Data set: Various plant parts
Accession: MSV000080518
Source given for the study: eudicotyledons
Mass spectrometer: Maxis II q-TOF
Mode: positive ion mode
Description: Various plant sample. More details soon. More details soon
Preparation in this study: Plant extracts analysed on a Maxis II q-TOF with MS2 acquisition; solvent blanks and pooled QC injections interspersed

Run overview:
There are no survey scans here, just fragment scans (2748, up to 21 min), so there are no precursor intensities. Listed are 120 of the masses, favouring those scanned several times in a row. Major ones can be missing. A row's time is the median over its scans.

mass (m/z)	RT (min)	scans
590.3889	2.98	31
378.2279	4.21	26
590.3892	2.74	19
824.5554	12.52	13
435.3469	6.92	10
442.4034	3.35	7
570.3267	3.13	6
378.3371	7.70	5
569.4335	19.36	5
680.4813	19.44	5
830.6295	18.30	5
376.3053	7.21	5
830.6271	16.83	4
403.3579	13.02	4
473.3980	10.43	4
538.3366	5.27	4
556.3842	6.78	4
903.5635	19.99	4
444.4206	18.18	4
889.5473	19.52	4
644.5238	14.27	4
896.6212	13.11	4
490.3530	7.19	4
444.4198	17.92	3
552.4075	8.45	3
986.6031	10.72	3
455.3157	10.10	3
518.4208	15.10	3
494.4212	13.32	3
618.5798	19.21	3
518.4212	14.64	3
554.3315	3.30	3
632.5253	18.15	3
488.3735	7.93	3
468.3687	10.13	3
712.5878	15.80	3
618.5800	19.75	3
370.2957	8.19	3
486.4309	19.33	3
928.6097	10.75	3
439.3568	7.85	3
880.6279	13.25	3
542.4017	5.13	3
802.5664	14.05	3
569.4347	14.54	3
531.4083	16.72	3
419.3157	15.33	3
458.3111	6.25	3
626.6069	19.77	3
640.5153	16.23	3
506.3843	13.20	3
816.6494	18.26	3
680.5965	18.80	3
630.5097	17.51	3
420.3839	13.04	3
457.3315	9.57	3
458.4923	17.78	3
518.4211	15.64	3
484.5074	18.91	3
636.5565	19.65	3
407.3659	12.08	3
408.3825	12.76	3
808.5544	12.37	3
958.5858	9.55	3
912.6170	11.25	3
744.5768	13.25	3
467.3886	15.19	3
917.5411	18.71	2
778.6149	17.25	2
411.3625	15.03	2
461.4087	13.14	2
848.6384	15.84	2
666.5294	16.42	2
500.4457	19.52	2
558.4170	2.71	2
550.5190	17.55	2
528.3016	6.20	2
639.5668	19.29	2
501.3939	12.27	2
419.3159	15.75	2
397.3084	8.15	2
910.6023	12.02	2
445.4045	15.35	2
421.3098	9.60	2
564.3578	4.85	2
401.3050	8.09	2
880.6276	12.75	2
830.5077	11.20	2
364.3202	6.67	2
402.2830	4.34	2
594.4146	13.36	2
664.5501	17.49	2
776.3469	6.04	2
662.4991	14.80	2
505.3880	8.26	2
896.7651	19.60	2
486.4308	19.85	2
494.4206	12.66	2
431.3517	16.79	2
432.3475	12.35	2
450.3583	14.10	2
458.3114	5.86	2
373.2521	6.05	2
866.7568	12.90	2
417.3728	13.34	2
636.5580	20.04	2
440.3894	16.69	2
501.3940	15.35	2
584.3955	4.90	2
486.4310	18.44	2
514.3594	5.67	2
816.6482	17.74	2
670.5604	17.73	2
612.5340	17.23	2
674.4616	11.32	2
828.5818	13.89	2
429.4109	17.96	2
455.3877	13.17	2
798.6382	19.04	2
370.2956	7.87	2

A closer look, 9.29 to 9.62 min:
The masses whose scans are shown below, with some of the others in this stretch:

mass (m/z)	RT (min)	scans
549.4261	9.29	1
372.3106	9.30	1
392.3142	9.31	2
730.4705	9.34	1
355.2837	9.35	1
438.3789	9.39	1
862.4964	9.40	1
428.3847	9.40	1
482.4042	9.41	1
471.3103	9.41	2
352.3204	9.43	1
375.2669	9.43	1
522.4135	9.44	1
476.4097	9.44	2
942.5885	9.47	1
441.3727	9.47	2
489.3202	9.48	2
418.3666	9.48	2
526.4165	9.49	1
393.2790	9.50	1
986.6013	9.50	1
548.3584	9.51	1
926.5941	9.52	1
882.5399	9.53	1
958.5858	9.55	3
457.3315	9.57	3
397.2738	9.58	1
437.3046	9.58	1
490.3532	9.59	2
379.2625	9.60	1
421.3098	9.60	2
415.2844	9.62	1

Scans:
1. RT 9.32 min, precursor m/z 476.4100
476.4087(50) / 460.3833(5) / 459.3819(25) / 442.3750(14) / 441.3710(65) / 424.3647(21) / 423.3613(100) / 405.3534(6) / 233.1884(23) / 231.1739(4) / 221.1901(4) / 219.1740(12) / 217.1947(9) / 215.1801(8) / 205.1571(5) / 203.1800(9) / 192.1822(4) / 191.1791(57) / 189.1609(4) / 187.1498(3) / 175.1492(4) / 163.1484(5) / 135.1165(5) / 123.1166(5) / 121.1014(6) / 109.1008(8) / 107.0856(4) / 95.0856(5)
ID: Ion formula C30H54NO3+; adduct and structure open.
Peak assignments:
  95.0856 C7H11+
  109.1008 C8H13+
  191.1791 C14H23+
  215.1801 C16H23+
  217.1947 C16H25+
  219.1740 C15H23O+
  423.3613 C30H47O+
  441.3710 C30H49O2+
  459.3819 C30H51O3+
  476.4087 C30H54NO3+ (precursor)

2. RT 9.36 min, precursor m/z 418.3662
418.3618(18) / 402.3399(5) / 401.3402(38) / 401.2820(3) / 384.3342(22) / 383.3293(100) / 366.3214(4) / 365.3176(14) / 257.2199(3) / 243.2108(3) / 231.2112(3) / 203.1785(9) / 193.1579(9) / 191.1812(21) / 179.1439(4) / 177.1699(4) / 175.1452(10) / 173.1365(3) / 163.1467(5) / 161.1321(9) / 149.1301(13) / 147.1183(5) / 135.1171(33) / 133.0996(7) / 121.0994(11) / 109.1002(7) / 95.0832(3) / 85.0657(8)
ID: Likely formula C27H44O2 ([M+NH4]+, ion C27H48NO2+). Likely class: Steroids and steroid derivatives. This scan alone may not settle the call.
Candidates for C27H44O2 [M+NH4]+, with the chance of each:
  CC(CCC1OC1(C)C)C1CCC2C3CCC4CC(=O)CCC4(C)C3CCC12C, p=6%
  24-oxocholesterol (LMST01010133), CC(C)C(=O)CCC(C)C1CCC2C3CC=C4CC(O)CCC4(C)C3CCC12C, p=6%
  CC(C)CCC1OC2CC3C4CCC5CC(=O)CCC5(C)C4CCC3(C)C2C1C, p=3%
  something else, p=85%
Peak assignments:
  85.0657 C5H9O+
  109.1002 C8H13+
  179.1439 C12H19O+
  193.1579 C13H21O+
  383.3293 C27H43O+
  401.3402 C27H45O2+

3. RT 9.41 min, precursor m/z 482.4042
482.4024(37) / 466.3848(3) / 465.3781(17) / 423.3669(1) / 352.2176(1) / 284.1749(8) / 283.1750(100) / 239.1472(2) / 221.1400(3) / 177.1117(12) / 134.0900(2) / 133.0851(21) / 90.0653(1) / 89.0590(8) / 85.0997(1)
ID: Likely formula C25H52O7 ([M+NH4]+, ion C25H56NO7+). Likely class: Organooxygen compounds.
Candidates for C25H52O7 [M+NH4]+, with the chance of each:
  CCCCCCCCCCCCCOCCOCCOCCOCCOCCOCCO, p=22%
  CCCCCCCCCCCC(C)OCCOCCOCCOCCOCCOCCO (in silico), p=10%
  something else, p=68%
Peak assignments:
  283.1750 C12H27O7+
  465.3781 C25H53O7+
  482.4024 C25H56NO7+ (precursor)

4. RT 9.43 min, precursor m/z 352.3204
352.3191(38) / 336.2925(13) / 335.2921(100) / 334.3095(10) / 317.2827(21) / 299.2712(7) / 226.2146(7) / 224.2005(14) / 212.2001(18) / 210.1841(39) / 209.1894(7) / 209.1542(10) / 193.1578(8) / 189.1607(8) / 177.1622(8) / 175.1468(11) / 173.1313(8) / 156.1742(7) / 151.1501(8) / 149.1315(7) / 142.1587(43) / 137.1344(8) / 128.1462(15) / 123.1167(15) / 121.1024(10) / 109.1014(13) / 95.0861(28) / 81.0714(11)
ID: Ion formula C22H42NO2+; adduct and structure open. This scan alone may not settle the call.

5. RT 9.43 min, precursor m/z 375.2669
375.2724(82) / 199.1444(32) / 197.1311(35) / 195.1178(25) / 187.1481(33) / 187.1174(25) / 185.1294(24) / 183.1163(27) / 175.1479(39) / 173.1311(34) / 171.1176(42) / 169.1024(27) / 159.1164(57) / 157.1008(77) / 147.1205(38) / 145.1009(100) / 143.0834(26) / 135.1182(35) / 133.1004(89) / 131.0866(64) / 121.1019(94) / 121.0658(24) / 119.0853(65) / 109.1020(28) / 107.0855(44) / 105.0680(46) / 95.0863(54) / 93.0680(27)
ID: Low-mass fragments fit 157.1008 C12H13+, 145.1009 C11H13+, 119.0853 C9H11+, 107.0855 C8H11+.

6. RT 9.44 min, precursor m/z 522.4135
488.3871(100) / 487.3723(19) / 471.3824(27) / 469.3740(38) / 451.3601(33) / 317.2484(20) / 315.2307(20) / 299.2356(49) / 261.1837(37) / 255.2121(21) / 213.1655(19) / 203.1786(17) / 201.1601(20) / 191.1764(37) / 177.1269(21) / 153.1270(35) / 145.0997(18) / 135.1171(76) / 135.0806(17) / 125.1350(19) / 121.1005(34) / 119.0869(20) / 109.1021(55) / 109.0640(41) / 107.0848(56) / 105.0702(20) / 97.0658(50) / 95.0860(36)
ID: Low-mass fragments fit 135.0806 C9H11O+, 107.0848 C8H11+, 105.0702 C8H9+, 95.0860 C7H11+. Candidate ion formulas, none certain: C31H56NO5+ 0.34.

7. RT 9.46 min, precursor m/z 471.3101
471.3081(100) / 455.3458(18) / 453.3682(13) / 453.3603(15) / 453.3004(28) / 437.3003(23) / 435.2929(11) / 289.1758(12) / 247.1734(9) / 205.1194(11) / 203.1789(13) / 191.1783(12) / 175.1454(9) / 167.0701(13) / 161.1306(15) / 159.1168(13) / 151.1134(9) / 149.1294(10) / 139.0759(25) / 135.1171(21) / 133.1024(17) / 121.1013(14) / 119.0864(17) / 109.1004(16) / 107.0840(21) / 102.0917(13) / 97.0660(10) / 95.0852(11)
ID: Ion formula C29H43O5+; adduct and structure open.

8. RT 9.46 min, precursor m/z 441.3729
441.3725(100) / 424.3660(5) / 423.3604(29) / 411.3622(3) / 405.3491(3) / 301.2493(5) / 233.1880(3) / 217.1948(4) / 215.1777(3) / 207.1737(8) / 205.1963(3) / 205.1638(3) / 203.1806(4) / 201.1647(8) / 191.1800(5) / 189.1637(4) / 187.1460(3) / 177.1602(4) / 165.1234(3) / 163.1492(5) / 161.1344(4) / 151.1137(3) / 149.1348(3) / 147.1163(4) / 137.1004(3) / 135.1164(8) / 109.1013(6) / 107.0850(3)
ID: Ion formula C30H49O2+; adduct and structure open. Likely class: Prenol lipids.
Peak assignments:
  107.0850 C8H11+
  109.1013 C8H13+
  189.1637 C14H21+
  191.1800 C14H23+
  201.1647 C15H21+
  207.1737 C14H23O+
  217.1948 C16H25+
  411.3622 C29H47O+
  423.3604 C30H47O+
  441.3725 C30H49O2+ (precursor)

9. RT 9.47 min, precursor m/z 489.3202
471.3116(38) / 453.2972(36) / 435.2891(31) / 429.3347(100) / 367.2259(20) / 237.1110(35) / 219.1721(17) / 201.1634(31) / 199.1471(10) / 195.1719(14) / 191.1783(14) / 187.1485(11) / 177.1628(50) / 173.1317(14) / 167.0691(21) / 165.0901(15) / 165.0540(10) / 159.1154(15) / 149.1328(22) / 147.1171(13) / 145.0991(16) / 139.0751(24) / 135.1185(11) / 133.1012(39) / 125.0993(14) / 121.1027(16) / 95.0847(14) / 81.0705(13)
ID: Ion formula C29H45O6+; adduct and structure open.
Peak assignments:
  81.0705 C6H9+
  95.0847 C7H11+
  139.0751 C8H11O2+
  165.0540 C9H9O3+
  165.0901 C10H13O2+
  173.1317 C13H17+
  177.1628 C13H21+
  187.1485 C14H19+
  199.1471 C15H19+
  201.1634 C15H21+
  237.1110 C13H17O4+
  435.2891 C29H39O3+
  471.3116 C29H43O5+

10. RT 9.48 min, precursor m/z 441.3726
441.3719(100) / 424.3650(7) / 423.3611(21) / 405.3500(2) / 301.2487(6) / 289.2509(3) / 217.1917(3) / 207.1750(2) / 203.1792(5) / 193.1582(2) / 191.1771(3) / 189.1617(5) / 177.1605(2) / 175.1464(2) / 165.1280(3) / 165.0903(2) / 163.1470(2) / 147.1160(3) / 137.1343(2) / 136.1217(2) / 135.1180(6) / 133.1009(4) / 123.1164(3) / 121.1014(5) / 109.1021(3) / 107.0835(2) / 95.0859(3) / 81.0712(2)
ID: Ion formula C30H49O2+; adduct and structure open. Likely class: Prenol lipids.
Peak assignments:
  95.0859 C7H11+
  109.1021 C8H13+
  165.0903 C10H13O2+
  165.1280 C11H17O+
  193.1582 C13H21O+
  207.1750 C14H23O+
  405.3500 C30H45+
  423.3611 C30H47O+
  441.3719 C30H49O2+ (precursor)

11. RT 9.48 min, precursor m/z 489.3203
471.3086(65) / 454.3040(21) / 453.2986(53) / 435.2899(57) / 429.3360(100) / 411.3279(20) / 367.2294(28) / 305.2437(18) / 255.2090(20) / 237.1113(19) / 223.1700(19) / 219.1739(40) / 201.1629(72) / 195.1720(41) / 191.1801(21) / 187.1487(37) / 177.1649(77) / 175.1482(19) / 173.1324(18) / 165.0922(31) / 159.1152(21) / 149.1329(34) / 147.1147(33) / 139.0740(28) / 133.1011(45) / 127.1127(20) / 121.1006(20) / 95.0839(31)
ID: Ion formula C29H45O6+; adduct and structure open.
Peak assignments:
  127.1127 C8H15O+
  173.1324 C13H17+
  187.1487 C14H19+
  191.1801 C14H23+
  201.1629 C15H21+
  219.1739 C15H23O+
  223.1700 C14H23O2+
  237.1113 C13H17O4+
  435.2899 C29H39O3+
  453.2986 C29H41O4+
  471.3086 C29H43O5+

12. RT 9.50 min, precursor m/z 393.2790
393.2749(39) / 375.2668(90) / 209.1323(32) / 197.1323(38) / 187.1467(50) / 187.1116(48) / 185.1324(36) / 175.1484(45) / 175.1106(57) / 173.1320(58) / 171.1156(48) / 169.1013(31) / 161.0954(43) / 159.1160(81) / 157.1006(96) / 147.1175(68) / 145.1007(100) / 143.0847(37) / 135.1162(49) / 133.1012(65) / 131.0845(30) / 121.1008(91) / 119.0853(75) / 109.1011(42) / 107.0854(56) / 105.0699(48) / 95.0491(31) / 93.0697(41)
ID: Ion formula C27H37O2+; adduct and structure open.
Peak assignments:
  93.0697 C7H9+
  95.0491 C6H7O+
  105.0699 C8H9+
  107.0854 C8H11+
  109.1011 C8H13+
  119.0853 C9H11+
  131.0845 C10H11+
  143.0847 C11H11+
  145.1007 C11H13+
  157.1006 C12H13+
  161.0954 C11H13O+
  169.1013 C13H13+
  173.1320 C13H17+
  185.1324 C14H17+
  187.1116 C13H15O+
  197.1323 C15H17+
  209.1323 C16H17+
  375.2668 C27H35O+
  393.2749 C27H37O2+ (precursor)

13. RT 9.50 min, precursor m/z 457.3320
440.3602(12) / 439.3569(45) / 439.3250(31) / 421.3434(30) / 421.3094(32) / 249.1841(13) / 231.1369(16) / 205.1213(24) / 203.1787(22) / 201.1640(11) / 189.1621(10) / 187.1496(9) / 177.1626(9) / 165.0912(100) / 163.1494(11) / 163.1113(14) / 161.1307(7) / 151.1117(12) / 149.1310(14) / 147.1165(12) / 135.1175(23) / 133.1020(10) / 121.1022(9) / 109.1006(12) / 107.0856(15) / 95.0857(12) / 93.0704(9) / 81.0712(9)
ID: Likely formula C29H44O4 ([M+H]+, ion C29H45O4+).
Peak assignments:
  93.0704 C7H9+
  95.0857 C7H11+
  107.0856 C8H11+
  109.1006 C8H13+
  151.1117 C10H15O+
  163.1113 C11H15O+
  165.0912 C10H13O2+
  201.1640 C15H21+
  205.1213 C13H17O2+
  231.1369 C15H19O2+
  249.1841 C16H25O2+
  421.3094 C29H41O2+

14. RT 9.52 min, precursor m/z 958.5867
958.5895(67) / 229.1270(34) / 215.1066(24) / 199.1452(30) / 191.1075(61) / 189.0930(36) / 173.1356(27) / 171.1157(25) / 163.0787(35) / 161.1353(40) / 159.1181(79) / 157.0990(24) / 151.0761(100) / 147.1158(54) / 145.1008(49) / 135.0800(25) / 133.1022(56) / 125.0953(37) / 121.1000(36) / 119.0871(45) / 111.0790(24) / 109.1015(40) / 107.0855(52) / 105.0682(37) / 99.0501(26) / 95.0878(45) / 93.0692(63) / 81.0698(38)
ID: Best ion formula, uncertain: C53H84NO14+. This scan alone may not settle the call.

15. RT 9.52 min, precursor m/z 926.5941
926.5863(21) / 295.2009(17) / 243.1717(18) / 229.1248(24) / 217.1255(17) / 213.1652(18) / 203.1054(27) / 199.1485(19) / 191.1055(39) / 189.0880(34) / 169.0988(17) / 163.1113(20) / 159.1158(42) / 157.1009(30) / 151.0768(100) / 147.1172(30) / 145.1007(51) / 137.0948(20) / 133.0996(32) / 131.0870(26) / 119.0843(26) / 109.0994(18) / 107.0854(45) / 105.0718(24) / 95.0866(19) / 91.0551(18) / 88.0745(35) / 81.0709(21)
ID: Low-mass fragments fit 157.1009 C12H13+, 145.1007 C11H13+, 107.0854 C8H11+.

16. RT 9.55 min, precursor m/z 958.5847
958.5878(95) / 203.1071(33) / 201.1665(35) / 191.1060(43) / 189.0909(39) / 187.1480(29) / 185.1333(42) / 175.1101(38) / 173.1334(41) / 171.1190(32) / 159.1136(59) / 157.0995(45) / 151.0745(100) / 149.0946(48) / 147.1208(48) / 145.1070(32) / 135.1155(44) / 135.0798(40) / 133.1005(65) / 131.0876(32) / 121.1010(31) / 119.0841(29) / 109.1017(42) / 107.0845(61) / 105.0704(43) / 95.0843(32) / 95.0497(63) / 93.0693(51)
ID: Best ion formula, uncertain: C53H84NO14+.

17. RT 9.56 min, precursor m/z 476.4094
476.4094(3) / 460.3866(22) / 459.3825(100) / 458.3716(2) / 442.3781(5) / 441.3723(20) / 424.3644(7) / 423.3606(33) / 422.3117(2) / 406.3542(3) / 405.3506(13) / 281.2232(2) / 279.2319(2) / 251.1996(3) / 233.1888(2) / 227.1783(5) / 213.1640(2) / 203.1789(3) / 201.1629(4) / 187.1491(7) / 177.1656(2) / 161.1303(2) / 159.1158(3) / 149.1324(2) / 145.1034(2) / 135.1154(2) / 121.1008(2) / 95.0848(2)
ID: Ion formula C30H54NO3+; adduct and structure open.
Peak assignments:
  187.1491 C14H19+
  405.3506 C30H45+
  423.3606 C30H47O+
  441.3723 C30H49O2+
  459.3825 C30H51O3+
  476.4094 C30H54NO3+ (precursor)

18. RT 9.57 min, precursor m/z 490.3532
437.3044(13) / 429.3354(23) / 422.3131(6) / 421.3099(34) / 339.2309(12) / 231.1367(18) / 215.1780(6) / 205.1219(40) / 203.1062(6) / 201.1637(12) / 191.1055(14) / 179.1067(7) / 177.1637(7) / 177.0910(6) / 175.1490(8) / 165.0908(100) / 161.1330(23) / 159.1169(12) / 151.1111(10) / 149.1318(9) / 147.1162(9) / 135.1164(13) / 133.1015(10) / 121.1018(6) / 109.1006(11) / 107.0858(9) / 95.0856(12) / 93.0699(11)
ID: Likely formula C29H44O5 ([M+NH4]+, ion C29H48NO5+).
Peak assignments:
  93.0699 C7H9+
  95.0856 C7H11+
  107.0858 C8H11+
  109.1006 C8H13+
  151.1111 C10H15O+
  165.0908 C10H13O2+
  177.0910 C11H13O2+
  177.1637 C13H21+
  179.1067 C11H15O2+
  201.1637 C15H21+
  203.1062 C13H15O2+
  205.1219 C13H17O2+
  429.3354 C28H45O3+
  437.3044 C29H41O3+

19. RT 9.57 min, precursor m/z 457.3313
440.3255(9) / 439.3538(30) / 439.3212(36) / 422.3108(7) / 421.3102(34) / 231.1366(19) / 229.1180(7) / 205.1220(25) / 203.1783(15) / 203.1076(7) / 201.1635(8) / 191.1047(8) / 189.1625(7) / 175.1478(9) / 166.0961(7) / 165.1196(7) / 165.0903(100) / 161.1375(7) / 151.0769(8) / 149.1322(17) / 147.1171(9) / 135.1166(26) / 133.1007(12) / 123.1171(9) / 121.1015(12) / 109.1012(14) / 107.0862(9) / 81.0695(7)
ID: Likely formula C29H44O4 ([M+H]+, ion C29H45O4+).
Peak assignments:
  81.0695 C6H9+
  107.0862 C8H11+
  109.1012 C8H13+
  165.0903 C10H13O2+
  201.1635 C15H21+
  203.1076 C13H15O2+
  205.1220 C13H17O2+
  421.3102 C29H41O2+
  439.3212 C29H43O3+

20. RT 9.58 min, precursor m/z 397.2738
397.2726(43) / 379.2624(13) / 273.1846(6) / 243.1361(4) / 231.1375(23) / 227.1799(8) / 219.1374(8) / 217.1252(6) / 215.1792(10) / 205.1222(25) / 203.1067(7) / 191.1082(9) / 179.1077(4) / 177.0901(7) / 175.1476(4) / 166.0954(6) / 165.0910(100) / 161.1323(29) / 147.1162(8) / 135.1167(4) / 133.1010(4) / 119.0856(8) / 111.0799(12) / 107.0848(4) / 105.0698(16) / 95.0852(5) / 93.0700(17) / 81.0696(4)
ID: Ion formula C26H37O3+; adduct and structure open. Likely class: Prenol lipids.
Peak assignments:
  81.0696 C6H9+
  93.0700 C7H9+
  95.0852 C7H11+
  105.0698 C8H9+
  107.0848 C8H11+
  111.0799 C7H11O+
  119.0856 C9H11+
  165.0910 C10H13O2+
  177.0901 C11H13O2+
  203.1067 C13H15O2+
  205.1222 C13H17O2+
  215.1792 C16H23+
  219.1374 C14H19O2+
  227.1799 C17H23+
  231.1375 C15H19O2+
  273.1846 C18H25O2+
  379.2624 C26H35O2+
  397.2726 C26H37O3+ (precursor)

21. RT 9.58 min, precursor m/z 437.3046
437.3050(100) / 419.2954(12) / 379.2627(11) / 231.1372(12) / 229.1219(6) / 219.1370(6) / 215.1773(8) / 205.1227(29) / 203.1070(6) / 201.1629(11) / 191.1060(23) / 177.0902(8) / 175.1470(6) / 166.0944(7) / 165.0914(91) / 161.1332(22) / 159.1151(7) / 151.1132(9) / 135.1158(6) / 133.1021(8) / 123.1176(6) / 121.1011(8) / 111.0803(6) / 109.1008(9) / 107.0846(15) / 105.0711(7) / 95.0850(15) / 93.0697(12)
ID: Appears at about the same time as scan 18, and the two masses fit one molecule, C29H44O5, as [M+NH4]+ there and [M+H-2H2O]+ here. So this ion is probably C29H41O3+.
Peak assignments:
  93.0697 C7H9+
  95.0850 C7H11+
  107.0846 C8H11+
  109.1008 C8H13+
  111.0803 C7H11O+
  165.0914 C10H13O2+
  177.0902 C11H13O2+
  191.1060 C12H15O2+
  201.1629 C15H21+
  203.1070 C13H15O2+
  205.1227 C13H17O2+
  219.1370 C14H19O2+
  229.1219 C15H17O2+
  231.1372 C15H19O2+
  379.2627 C26H35O2+
  419.2954 C29H39O2+
  437.3050 C29H41O3+ (precursor)

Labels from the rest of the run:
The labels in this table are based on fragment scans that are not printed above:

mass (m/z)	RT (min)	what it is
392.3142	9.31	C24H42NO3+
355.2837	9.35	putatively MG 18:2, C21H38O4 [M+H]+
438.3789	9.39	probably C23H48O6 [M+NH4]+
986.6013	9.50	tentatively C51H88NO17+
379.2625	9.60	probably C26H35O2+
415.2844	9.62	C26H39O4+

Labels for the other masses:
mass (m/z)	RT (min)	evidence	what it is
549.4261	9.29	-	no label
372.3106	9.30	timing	probably [M+NH4]+ of the molecule that gives 355.2837 (putatively MG 18:2)
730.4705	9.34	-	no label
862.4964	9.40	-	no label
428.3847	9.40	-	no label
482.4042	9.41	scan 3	probably C25H52O7 [M+NH4]+
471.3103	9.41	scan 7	probably C29H43O5+
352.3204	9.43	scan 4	probably C22H42NO2+
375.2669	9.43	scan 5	no label
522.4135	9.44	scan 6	no label
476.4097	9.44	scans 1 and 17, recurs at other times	C30H54NO3+ (perhaps background, or a peak's tail)
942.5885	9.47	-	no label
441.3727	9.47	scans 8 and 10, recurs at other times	C30H49O2+ (perhaps background, or a peak's tail)
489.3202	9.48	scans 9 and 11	C29H45O6+
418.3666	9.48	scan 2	probably C27H44O2 [M+NH4]+
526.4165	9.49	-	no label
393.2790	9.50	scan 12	C27H37O2+
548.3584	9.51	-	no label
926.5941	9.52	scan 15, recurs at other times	no label (perhaps background, or a peak's tail)
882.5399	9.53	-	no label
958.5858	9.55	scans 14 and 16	tentatively C53H84NO14+
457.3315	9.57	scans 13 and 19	probably C29H44O4 [M+H]+
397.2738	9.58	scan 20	C26H37O3+
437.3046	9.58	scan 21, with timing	probably [M+H-2H2O]+ of the molecule that gives 490.3532 (C29H44O5)
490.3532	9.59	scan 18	probably C29H44O5 [M+NH4]+
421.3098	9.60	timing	probably [M+H-2H2O]+ of the molecule that gives 457.3315 (C29H44O4)

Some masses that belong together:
- At 9.35 min, 2 masses probably come from one molecule, putatively MG 18:2 (C21H38O4): 355.2837 [M+H]+ and 372.3106 [M+NH4]+.
- At 9.57 min, 2 masses probably come from one molecule, C29H44O4: 457.3315 [M+H]+ and 421.3098 [M+H-2H2O]+.
- At 9.59 min, 2 masses probably come from one molecule, C29H44O5: 490.3532 [M+NH4]+ and 437.3046 [M+H-2H2O]+.